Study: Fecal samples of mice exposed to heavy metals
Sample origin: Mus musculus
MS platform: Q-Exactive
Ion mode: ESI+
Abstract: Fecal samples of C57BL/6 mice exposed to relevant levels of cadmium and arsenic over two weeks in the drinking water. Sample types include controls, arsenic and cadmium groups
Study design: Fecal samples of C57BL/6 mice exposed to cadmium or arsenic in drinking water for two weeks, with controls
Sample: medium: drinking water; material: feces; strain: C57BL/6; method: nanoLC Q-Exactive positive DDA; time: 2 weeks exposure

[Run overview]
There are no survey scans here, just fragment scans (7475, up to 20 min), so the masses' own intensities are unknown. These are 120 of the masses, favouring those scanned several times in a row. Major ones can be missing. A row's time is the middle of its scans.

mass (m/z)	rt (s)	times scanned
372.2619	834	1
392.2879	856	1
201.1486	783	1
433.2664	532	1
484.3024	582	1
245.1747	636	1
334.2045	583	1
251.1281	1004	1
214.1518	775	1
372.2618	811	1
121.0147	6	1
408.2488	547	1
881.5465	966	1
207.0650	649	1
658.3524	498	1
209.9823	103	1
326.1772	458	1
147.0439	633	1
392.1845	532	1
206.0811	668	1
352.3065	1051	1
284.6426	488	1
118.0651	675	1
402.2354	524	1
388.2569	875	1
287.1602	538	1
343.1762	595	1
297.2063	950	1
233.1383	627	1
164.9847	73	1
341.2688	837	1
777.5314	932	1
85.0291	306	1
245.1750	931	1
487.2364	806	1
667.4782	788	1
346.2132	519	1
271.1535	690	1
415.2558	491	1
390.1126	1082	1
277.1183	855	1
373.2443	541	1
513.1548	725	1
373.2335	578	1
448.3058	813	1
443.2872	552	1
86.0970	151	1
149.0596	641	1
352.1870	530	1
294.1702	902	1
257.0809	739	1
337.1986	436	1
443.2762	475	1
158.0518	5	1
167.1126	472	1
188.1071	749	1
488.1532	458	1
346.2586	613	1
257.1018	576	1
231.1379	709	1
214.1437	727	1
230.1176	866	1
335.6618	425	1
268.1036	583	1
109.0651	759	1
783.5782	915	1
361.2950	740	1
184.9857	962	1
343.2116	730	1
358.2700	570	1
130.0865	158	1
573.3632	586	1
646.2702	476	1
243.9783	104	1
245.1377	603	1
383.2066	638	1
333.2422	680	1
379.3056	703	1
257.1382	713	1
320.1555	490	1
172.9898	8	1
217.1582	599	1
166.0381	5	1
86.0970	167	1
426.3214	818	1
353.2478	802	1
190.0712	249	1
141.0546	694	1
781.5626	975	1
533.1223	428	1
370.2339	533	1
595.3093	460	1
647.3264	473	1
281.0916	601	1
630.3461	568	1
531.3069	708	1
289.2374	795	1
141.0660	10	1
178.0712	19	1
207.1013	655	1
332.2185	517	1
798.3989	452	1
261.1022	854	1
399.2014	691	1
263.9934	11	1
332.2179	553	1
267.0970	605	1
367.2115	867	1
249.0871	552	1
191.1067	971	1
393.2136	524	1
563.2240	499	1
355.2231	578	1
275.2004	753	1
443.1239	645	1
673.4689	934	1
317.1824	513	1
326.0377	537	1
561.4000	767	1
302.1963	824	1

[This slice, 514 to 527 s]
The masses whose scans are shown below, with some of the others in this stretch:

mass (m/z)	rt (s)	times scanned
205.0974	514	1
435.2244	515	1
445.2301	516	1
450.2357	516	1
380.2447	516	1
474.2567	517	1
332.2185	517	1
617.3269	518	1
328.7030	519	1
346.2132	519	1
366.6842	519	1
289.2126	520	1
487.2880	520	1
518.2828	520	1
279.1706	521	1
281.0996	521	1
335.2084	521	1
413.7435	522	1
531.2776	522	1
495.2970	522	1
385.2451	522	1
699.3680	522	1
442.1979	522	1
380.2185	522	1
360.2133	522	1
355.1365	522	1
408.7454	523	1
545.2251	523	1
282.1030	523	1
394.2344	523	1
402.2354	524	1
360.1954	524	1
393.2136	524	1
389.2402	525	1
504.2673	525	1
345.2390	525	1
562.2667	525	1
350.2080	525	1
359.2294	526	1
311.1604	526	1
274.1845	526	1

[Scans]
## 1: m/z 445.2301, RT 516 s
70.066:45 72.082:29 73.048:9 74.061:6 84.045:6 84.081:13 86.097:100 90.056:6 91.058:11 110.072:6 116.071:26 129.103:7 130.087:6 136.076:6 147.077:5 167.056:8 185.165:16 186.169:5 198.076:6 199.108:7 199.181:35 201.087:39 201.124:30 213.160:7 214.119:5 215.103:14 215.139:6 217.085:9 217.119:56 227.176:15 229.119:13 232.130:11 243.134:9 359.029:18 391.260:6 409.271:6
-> Ion C19H33N4O8+, likely [M+H]+ of C19H32N4O8; structure open. Class: Polypeptides. A better scan would help confirm this.
Annotated peaks:
  70.066 C4H8N+
  72.082 C4H10N+
  74.061 C3H8NO+
  84.045 C4H6NO+
  84.081 C5H10N+
  86.097 C5H12N+
  90.056 C3H8NO2+
  110.072 C5H8N3+
  116.071 C5H10NO2+
  129.103 C6H13N2O+
  130.087 C6H12NO2+
  136.076 C8H10NO+
  147.077 C5H11N2O3+
  167.056 C5H11O6+
  185.165 C10H21N2O+
  199.108 C9H15N2O3+
  199.181 C11H23N2O+
  201.087 C8H13N2O4+
  201.124 C9H17N2O3+
  213.160 C11H21N2O2+
  214.119 C9H16N3O3+
  215.103 C9H15N2O4+
  215.139 C10H19N2O3+
  217.119 C9H17N2O4+
  227.176 C12H23N2O2+
  229.119 C10H17N2O4+
  232.130 C9H18N3O4+
  243.134 C11H19N2O4+

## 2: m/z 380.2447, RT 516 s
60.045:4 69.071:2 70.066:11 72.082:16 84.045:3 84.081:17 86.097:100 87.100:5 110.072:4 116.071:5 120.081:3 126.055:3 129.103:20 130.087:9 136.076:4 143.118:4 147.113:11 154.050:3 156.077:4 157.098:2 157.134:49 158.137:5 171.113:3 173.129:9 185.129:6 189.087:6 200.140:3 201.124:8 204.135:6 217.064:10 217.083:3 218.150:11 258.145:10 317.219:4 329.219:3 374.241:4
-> Low-mass fragments fit 147.113 C6H15N2O2+, 86.097 C5H12N+, 84.081 C5H10N+, 72.082 C4H10N+, 70.066 C4H8N+. Possible markers: 86.097 (leucine or isoleucine immonium), 84.081 (lysine or pipecolate immonium).

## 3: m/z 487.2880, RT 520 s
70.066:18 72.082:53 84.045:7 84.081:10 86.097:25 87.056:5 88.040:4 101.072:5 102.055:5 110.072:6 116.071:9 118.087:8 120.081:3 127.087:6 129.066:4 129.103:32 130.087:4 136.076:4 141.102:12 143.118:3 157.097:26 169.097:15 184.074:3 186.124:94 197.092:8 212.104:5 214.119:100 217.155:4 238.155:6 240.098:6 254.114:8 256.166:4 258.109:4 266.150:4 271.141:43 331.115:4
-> Formula candidates: C21H39N6O7+, score 0.14. Low-mass fragments fit 118.087 C5H12NO2+, 116.071 C5H10NO2+, 110.072 C5H8N3+, 86.097 C5H12N+, 84.081 C5H10N+, 84.045 C4H6NO+, 72.082 C4H10N+, 70.066 C4H8N+. Possible markers: 70.066 (proline immonium).

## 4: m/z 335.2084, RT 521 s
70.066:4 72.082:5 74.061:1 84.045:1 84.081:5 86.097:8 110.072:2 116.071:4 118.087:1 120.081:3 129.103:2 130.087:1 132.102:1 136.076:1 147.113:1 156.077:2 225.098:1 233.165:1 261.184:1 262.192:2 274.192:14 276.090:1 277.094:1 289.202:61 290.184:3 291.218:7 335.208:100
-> Formula candidates: C17H27N4O3+, score 0.73. If right, neutral C17H26N4O3, [M+H]+. If C17H27N4O3+: peaks explained: 291.218 C16H27N4O+, 289.202 C16H25N4O+, 274.192 C16H24N3O+, 120.081 C8H10N+, 116.071 C5H10NO2+, 86.097 C5H12N+, 84.081 C5H10N+, 72.082 C4H10N+, 70.066 C4H8N+. Precursor loses CO2 to 291.218.

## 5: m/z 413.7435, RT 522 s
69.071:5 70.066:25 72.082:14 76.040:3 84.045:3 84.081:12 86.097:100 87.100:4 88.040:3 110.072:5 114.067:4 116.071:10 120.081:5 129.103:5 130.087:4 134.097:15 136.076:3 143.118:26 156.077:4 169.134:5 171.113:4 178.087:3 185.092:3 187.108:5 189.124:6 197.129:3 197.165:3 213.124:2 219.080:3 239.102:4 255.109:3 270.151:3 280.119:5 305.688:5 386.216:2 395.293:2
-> Low-mass fragments fit 134.097 C9H12N+, 120.081 C8H10N+, 116.071 C5H10NO2+, 110.072 C5H8N3+, 86.097 C5H12N+, 84.081 C5H10N+, 72.082 C4H10N+, 70.066 C4H8N+. Possible markers: 86.097 (leucine or isoleucine immonium), 70.066 (proline immonium).

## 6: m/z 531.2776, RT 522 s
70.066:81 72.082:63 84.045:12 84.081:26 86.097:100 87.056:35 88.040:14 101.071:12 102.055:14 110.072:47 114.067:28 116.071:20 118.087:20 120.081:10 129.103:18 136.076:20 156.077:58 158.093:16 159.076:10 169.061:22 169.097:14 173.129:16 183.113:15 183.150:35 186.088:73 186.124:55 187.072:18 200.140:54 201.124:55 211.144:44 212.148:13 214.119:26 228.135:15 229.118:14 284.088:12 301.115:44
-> Best ion formula, uncertain: C22H39N6O9+. Another ion of the same compound would help confirm this.
Annotated peaks:
  70.066 C4H8N+
  72.082 C4H10N+
  84.045 C4H6NO+
  84.081 C5H10N+
  86.097 C5H12N+
  87.056 C3H7N2O+
  88.040 C3H6NO2+
  101.071 C4H9N2O+
  102.055 C4H8NO2+
  110.072 C5H8N3+
  114.067 C4H8N3O+
  116.071 C5H10NO2+
  118.087 C5H12NO2+
  120.081 C8H10N+
  129.103 C6H13N2O+
  136.076 C8H10NO+
  156.077 C6H10N3O2+
  158.093 C6H12N3O2+
  159.076 C6H11N2O3+
  169.061 C7H9N2O3+
  169.097 C8H13N2O2+
  173.129 C8H17N2O2+
  183.113 C9H15N2O2+
  183.150 C10H19N2O+
  186.088 C7H12N3O3+
  186.124 C8H16N3O2+
  187.072 C7H11N2O4+
  200.140 C9H18N3O2+
  201.124 C9H17N2O3+
  211.144 C11H19N2O2+
  214.119 C9H16N3O3+
  228.135 C10H18N3O3+
  229.118 C10H17N2O4+
  284.088 C11H14N3O6+
  301.115 C11H17N4O6+

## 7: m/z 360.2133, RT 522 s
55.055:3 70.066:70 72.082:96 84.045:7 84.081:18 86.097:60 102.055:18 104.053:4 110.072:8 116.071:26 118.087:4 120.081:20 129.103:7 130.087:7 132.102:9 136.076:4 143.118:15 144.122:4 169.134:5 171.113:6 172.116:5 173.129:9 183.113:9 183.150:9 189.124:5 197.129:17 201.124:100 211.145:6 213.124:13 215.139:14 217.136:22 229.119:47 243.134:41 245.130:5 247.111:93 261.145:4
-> Ion C16H30N3O6+, likely [M+H]+ of C16H29N3O6; structure open.
Annotated peaks:
  70.066 C4H8N+
  72.082 C4H10N+
  84.045 C4H6NO+
  84.081 C5H10N+
  86.097 C5H12N+
  102.055 C4H8NO2+
  110.072 C5H8N3+
  116.071 C5H10NO2+
  120.081 C8H10N+
  129.103 C6H13N2O+
  130.087 C6H12NO2+
  132.102 C6H14NO2+
  143.118 C7H15N2O+
  169.134 C9H17N2O+
  171.113 C8H15N2O2+
  173.129 C8H17N2O2+
  183.113 C9H15N2O2+
  183.150 C10H19N2O+
  189.124 C8H17N2O3+
  197.129 C10H17N2O2+
  201.124 C9H17N2O3+
  211.145 C11H19N2O2+
  213.124 C10H17N2O3+
  215.139 C10H19N2O3+
  229.119 C10H17N2O4+
  243.134 C11H19N2O4+
  245.130 C14H17N2O2+
  261.145 C11H21N2O5+ (loss of C5H9NO)
Structure candidates for C16H29N3O6 [M+H]+, most likely first:
  7% Val-Glu-Ile, CCC(C)C(NC(=O)C(CCC(=O)O)NC(=O)C(N)C(C)C)C(=O)O
  3% Glu-Val-Ile, CCC(C)C(NC(=O)C(NC(=O)C(N)CCC(=O)O)C(C)C)C(=O)O
  90% something else

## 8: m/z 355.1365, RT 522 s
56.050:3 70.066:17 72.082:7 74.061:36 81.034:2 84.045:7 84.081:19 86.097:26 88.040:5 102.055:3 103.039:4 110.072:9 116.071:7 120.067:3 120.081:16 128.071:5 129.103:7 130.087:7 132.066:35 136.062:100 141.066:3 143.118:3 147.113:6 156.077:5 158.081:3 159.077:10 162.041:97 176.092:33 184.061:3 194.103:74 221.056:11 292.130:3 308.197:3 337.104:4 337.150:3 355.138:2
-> Ion C13H19N6O6+, likely [M+H]+ of C13H18N6O6; structure open.
Annotated peaks:
  70.066 C4H8N+
  72.082 C4H10N+
  74.061 C3H8NO+
  84.045 C4H6NO+
  84.081 C5H10N+
  86.097 C5H12N+
  88.040 C3H6NO2+
  103.039 C4H7O3+
  110.072 C5H8N3+
  116.071 C5H10NO2+
  120.081 C8H10N+
  128.071 C6H10NO2+
  129.103 C6H13N2O+
  130.087 C6H12NO2+
  132.066 C5H10NO3+
  147.113 C6H15N2O2+
  156.077 C6H10N3O2+
  159.077 C6H11N2O3+
  176.092 C7H14NO4+
  194.103 C7H16NO5+
  221.056 C10H9N2O4+
  355.138 C13H19N6O6+ precursor

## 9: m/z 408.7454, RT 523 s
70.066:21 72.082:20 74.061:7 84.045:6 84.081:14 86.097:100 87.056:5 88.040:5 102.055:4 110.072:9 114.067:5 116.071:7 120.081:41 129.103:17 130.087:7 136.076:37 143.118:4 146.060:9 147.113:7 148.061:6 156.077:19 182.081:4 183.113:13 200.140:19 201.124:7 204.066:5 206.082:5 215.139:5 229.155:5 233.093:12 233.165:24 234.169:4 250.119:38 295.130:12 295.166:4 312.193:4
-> Low-mass fragments fit 156.077 C6H10N3O2+, 147.113 C6H15N2O2+, 120.081 C8H10N+, 116.071 C5H10NO2+, 110.072 C5H8N3+, 88.040 C3H6NO2+, 86.097 C5H12N+, 84.081 C5H10N+, 84.045 C4H6NO+, 74.061 C3H8NO+, 72.082 C4H10N+, 70.066 C4H8N+. Possible markers: 120.081 (phenylalanine immonium), 86.097 (leucine or isoleucine immonium), 70.066 (proline immonium).

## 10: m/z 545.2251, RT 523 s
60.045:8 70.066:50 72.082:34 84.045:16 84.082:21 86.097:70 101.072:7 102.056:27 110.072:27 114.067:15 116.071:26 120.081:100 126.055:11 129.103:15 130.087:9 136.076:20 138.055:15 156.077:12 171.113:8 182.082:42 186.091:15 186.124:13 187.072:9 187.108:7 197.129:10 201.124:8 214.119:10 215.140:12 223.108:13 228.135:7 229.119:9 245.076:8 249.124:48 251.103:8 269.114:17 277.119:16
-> Best ion formula, uncertain: C26H33N4O9+.
Annotated peaks:
  60.045 C2H6NO+
  70.066 C4H8N+
  72.082 C4H10N+
  84.045 C4H6NO+
  84.082 C5H10N+
  86.097 C5H12N+
  101.072 C4H9N2O+
  102.056 C4H8NO2+
  110.072 C5H8N3+
  114.067 C4H8N3O+
  116.071 C5H10NO2+
  120.081 C8H10N+
  126.055 C6H8NO2+
  129.103 C6H13N2O+
  130.087 C6H12NO2+
  136.076 C8H10NO+
  138.055 C7H8NO2+
  156.077 C6H10N3O2+
  171.113 C8H15N2O2+
  182.082 C9H12NO3+
  186.091 C10H10N4+•
  186.124 C8H16N3O2+
  187.072 C7H11N2O4+
  187.108 C8H15N2O3+
  197.129 C10H17N2O2+
  201.124 C9H17N2O3+
  214.119 C9H16N3O3+
  215.140 C10H19N2O3+
  223.108 C11H15N2O3+
  228.135 C10H18N3O3+
  229.119 C10H17N2O4+
  249.124 C13H17N2O3+
  251.103 C12H15N2O4+
  269.114 C12H17N2O5+
  277.119 C14H17N2O4+

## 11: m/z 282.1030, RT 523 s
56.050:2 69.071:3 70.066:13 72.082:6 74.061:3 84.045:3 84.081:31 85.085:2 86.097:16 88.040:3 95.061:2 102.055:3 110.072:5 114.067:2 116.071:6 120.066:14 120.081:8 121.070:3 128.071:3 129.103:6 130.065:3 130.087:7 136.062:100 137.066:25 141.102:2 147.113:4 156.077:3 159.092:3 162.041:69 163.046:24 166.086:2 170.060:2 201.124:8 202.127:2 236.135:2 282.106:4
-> Tentatively 3-hydroxy-2-(7H-purin-6-ylcarbamoylamino)butanoic acid, CC(O)C(NC(=O)Nc1ncnc2nc[nH]c12)C(=O)O (C10H12N6O4, [M+H]+). The selected precursor is its M+1 isotope peak.

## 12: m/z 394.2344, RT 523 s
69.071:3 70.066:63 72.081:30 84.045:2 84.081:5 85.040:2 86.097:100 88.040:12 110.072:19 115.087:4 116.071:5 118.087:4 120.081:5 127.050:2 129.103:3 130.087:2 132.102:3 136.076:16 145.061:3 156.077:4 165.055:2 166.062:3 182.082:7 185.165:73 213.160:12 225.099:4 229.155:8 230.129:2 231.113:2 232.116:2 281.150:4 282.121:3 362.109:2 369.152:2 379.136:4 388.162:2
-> Ion C20H32N3O5+, likely [M+H]+ of C20H31N3O5; structure open. Class: Polypeptides.
Annotated peaks:
  70.066 C4H8N+
  72.081 C4H10N+
  84.081 C5H10N+
  86.097 C5H12N+
  88.040 C3H6NO2+
  110.072 C5H8N3+
  116.071 C5H10NO2+
  120.081 C8H10N+
  136.076 C8H10NO+
  182.082 C9H12NO3+
  185.165 C10H21N2O+
  213.160 C11H21N2O2+
  229.155 C11H21N2O3+
  281.150 C14H21N2O4+
Structure candidates for C20H31N3O5 [M+H]+, most likely first:
  6% Ile-Val-Tyr, CCC(C)C(N)C(=O)NC(C(=O)NC(Cc1ccc(O)cc1)C(=O)O)C(C)C
  5% Val-Ile-Tyr, CCC(C)C(NC(=O)C(N)C(C)C)C(=O)NC(Cc1ccc(O)cc1)C(=O)O
  89% something else

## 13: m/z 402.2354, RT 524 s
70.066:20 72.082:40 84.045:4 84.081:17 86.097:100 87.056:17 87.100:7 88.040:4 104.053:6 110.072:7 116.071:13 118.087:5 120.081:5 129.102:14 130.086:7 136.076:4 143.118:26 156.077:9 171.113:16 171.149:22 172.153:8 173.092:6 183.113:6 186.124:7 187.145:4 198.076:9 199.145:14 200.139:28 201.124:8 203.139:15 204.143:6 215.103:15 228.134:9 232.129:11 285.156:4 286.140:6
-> Ion C17H32N5O6+, likely [M+H]+ of C17H31N5O6; structure open.
Annotated peaks:
  70.066 C4H8N+
  72.082 C4H10N+
  84.045 C4H6NO+
  84.081 C5H10N+
  86.097 C5H12N+
  87.056 C3H7N2O+
  88.040 C3H6NO2+
  110.072 C5H8N3+
  116.071 C5H10NO2+
  118.087 C5H12NO2+
  120.081 C8H10N+
  129.102 C6H13N2O+
  130.086 C6H12NO2+
  143.118 C7H15N2O+
  156.077 C6H10N3O2+
  171.113 C8H15N2O2+
  171.149 C9H19N2O+
  173.092 C7H13N2O3+
  183.113 C9H15N2O2+
  186.124 C8H16N3O2+
  187.145 C9H19N2O2+
  198.076 C9H12NO4+
  199.145 C10H19N2O2+
  201.124 C9H17N2O3+
  203.139 C9H19N2O3+
  215.103 C9H15N2O4+
  228.134 C10H18N3O3+
  232.129 C9H18N3O4+
  286.140 C12H20N3O5+

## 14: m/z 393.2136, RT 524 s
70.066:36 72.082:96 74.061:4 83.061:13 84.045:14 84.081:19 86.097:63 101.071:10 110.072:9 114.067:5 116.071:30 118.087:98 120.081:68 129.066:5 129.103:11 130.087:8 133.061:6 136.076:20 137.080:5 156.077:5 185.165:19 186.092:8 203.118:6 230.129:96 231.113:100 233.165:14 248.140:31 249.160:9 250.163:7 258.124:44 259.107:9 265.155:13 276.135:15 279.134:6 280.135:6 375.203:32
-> Likely Gln-Phe-Val, CC(C)C(NC(=O)C(Cc1ccccc1)NC(=O)C(N)CCC(N)=O)C(=O)O or a close isomer (C19H28N4O5, [M+H]+). Class: Polypeptides.
Annotated peaks:
  70.066 C4H8N+
  72.082 C4H10N+
  74.061 C3H8NO+
  83.061 C4H7N2+
  84.045 C4H6NO+
  84.081 C5H10N+
  86.097 C5H12N+
  101.071 C4H9N2O+
  110.072 C5H8N3+
  114.067 C4H8N3O+
  116.071 C5H10NO2+
  118.087 C5H12NO2+
  120.081 C8H10N+
  129.066 C5H9N2O2+
  129.103 C6H13N2O+
  130.087 C6H12NO2+
  133.061 C4H9N2O3+
  136.076 C8H10NO+
  156.077 C6H10N3O2+
  185.165 C10H21N2O+
  186.092 C12H12NO+
  203.118 C12H15N2O+
  230.129 C13H16N3O+
  231.113 C13H15N2O2+
  233.165 C14H21N2O+
  248.140 C13H18N3O2+
  249.160 C14H21N2O2+
  258.124 C14H16N3O2+
  259.107 C14H15N2O3+
  265.155 C14H21N2O3+
  276.135 C14H18N3O3+
  279.134 C14H19N2O4+
  280.135 C18H18NO2+
  375.203 C19H27N4O4+ (loss of H2O)

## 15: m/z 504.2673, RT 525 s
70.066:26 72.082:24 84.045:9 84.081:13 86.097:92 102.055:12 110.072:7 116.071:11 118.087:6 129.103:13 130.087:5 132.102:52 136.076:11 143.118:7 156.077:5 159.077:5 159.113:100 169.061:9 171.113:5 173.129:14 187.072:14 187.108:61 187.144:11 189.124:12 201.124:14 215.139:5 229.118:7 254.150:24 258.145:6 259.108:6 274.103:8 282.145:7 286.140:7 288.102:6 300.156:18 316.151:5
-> Ion C21H38N5O9+, likely [M+H]+ of C21H37N5O9; structure open. A better scan would help confirm this.
Annotated peaks:
  70.066 C4H8N+
  72.082 C4H10N+
  84.045 C4H6NO+
  84.081 C5H10N+
  86.097 C5H12N+
  102.055 C4H8NO2+
  110.072 C5H8N3+
  116.071 C5H10NO2+
  118.087 C5H12NO2+
  129.103 C6H13N2O+
  130.087 C6H12NO2+
  132.102 C6H14NO2+
  136.076 C8H10NO+
  143.118 C7H15N2O+
  156.077 C6H10N3O2+
  159.077 C6H11N2O3+
  159.113 C7H15N2O2+
  169.061 C7H9N2O3+
  171.113 C8H15N2O2+
  173.129 C8H17N2O2+
  187.072 C7H11N2O4+
  187.108 C8H15N2O3+
  189.124 C8H17N2O3+
  201.124 C9H17N2O3+
  215.139 C10H19N2O3+
  254.150 C12H20N3O3+
  258.145 C11H20N3O4+
  259.108 C14H15N2O3+
  274.103 C10H16N3O6+
  282.145 C13H20N3O4+
  286.140 C12H20N3O5+
  300.156 C13H22N3O5+
  316.151 C13H22N3O6+

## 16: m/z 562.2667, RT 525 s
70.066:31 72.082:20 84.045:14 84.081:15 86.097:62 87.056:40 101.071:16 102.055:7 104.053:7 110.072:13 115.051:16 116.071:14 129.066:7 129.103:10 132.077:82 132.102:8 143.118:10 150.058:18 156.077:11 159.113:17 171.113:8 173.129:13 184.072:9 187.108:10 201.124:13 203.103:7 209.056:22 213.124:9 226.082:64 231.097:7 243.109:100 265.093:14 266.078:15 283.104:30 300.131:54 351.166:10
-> Low-mass fragments fit 156.077 C6H10N3O2+, 129.066 C5H9N2O2+, 116.071 C5H10NO2+, 115.051 C4H7N2O2+, 110.072 C5H8N3+, 102.055 C4H8NO2+, 101.071 C4H9N2O+, 87.056 C3H7N2O+, 86.097 C5H12N+, 84.081 C5H10N+, 84.045 C4H6NO+, 72.082 C4H10N+, 70.066 C4H8N+. Possible markers: 84.081 (lysine or pipecolate immonium), 70.066 (proline immonium).

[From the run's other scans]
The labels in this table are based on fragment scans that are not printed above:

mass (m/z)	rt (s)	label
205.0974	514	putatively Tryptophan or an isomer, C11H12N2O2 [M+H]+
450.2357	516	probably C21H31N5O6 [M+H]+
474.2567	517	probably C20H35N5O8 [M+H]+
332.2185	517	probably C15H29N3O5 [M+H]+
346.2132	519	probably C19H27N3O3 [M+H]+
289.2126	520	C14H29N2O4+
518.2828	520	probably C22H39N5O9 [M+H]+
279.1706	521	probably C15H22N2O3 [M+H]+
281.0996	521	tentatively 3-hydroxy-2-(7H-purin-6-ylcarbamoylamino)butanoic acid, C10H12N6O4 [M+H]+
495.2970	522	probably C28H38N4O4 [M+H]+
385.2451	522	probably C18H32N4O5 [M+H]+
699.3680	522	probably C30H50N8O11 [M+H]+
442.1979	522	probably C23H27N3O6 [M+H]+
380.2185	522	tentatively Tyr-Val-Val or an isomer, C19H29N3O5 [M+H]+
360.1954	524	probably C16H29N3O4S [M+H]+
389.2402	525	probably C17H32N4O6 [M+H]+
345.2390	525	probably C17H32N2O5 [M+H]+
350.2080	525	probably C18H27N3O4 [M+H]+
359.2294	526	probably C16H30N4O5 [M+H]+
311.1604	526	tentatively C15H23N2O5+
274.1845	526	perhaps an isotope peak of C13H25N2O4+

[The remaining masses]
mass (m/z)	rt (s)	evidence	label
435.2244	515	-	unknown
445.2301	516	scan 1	probably C19H32N4O8 [M+H]+
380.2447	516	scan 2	unknown
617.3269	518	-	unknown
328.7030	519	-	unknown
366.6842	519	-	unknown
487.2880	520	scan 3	unknown
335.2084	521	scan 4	unknown
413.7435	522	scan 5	unknown
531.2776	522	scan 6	tentatively C22H39N6O9+
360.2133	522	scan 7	probably C16H29N3O6 [M+H]+
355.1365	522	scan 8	probably C13H18N6O6 [M+H]+
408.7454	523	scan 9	unknown
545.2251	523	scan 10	tentatively C26H33N4O9+
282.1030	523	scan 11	perhaps an isotope peak of C10H13N6O4+
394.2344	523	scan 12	probably C20H31N3O5 [M+H]+
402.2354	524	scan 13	probably C17H31N5O6 [M+H]+
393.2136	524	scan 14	likely Gln-Phe-Val or an isomer, C19H28N4O5 [M+H]+
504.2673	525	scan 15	probably C21H37N5O9 [M+H]+
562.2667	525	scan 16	unknown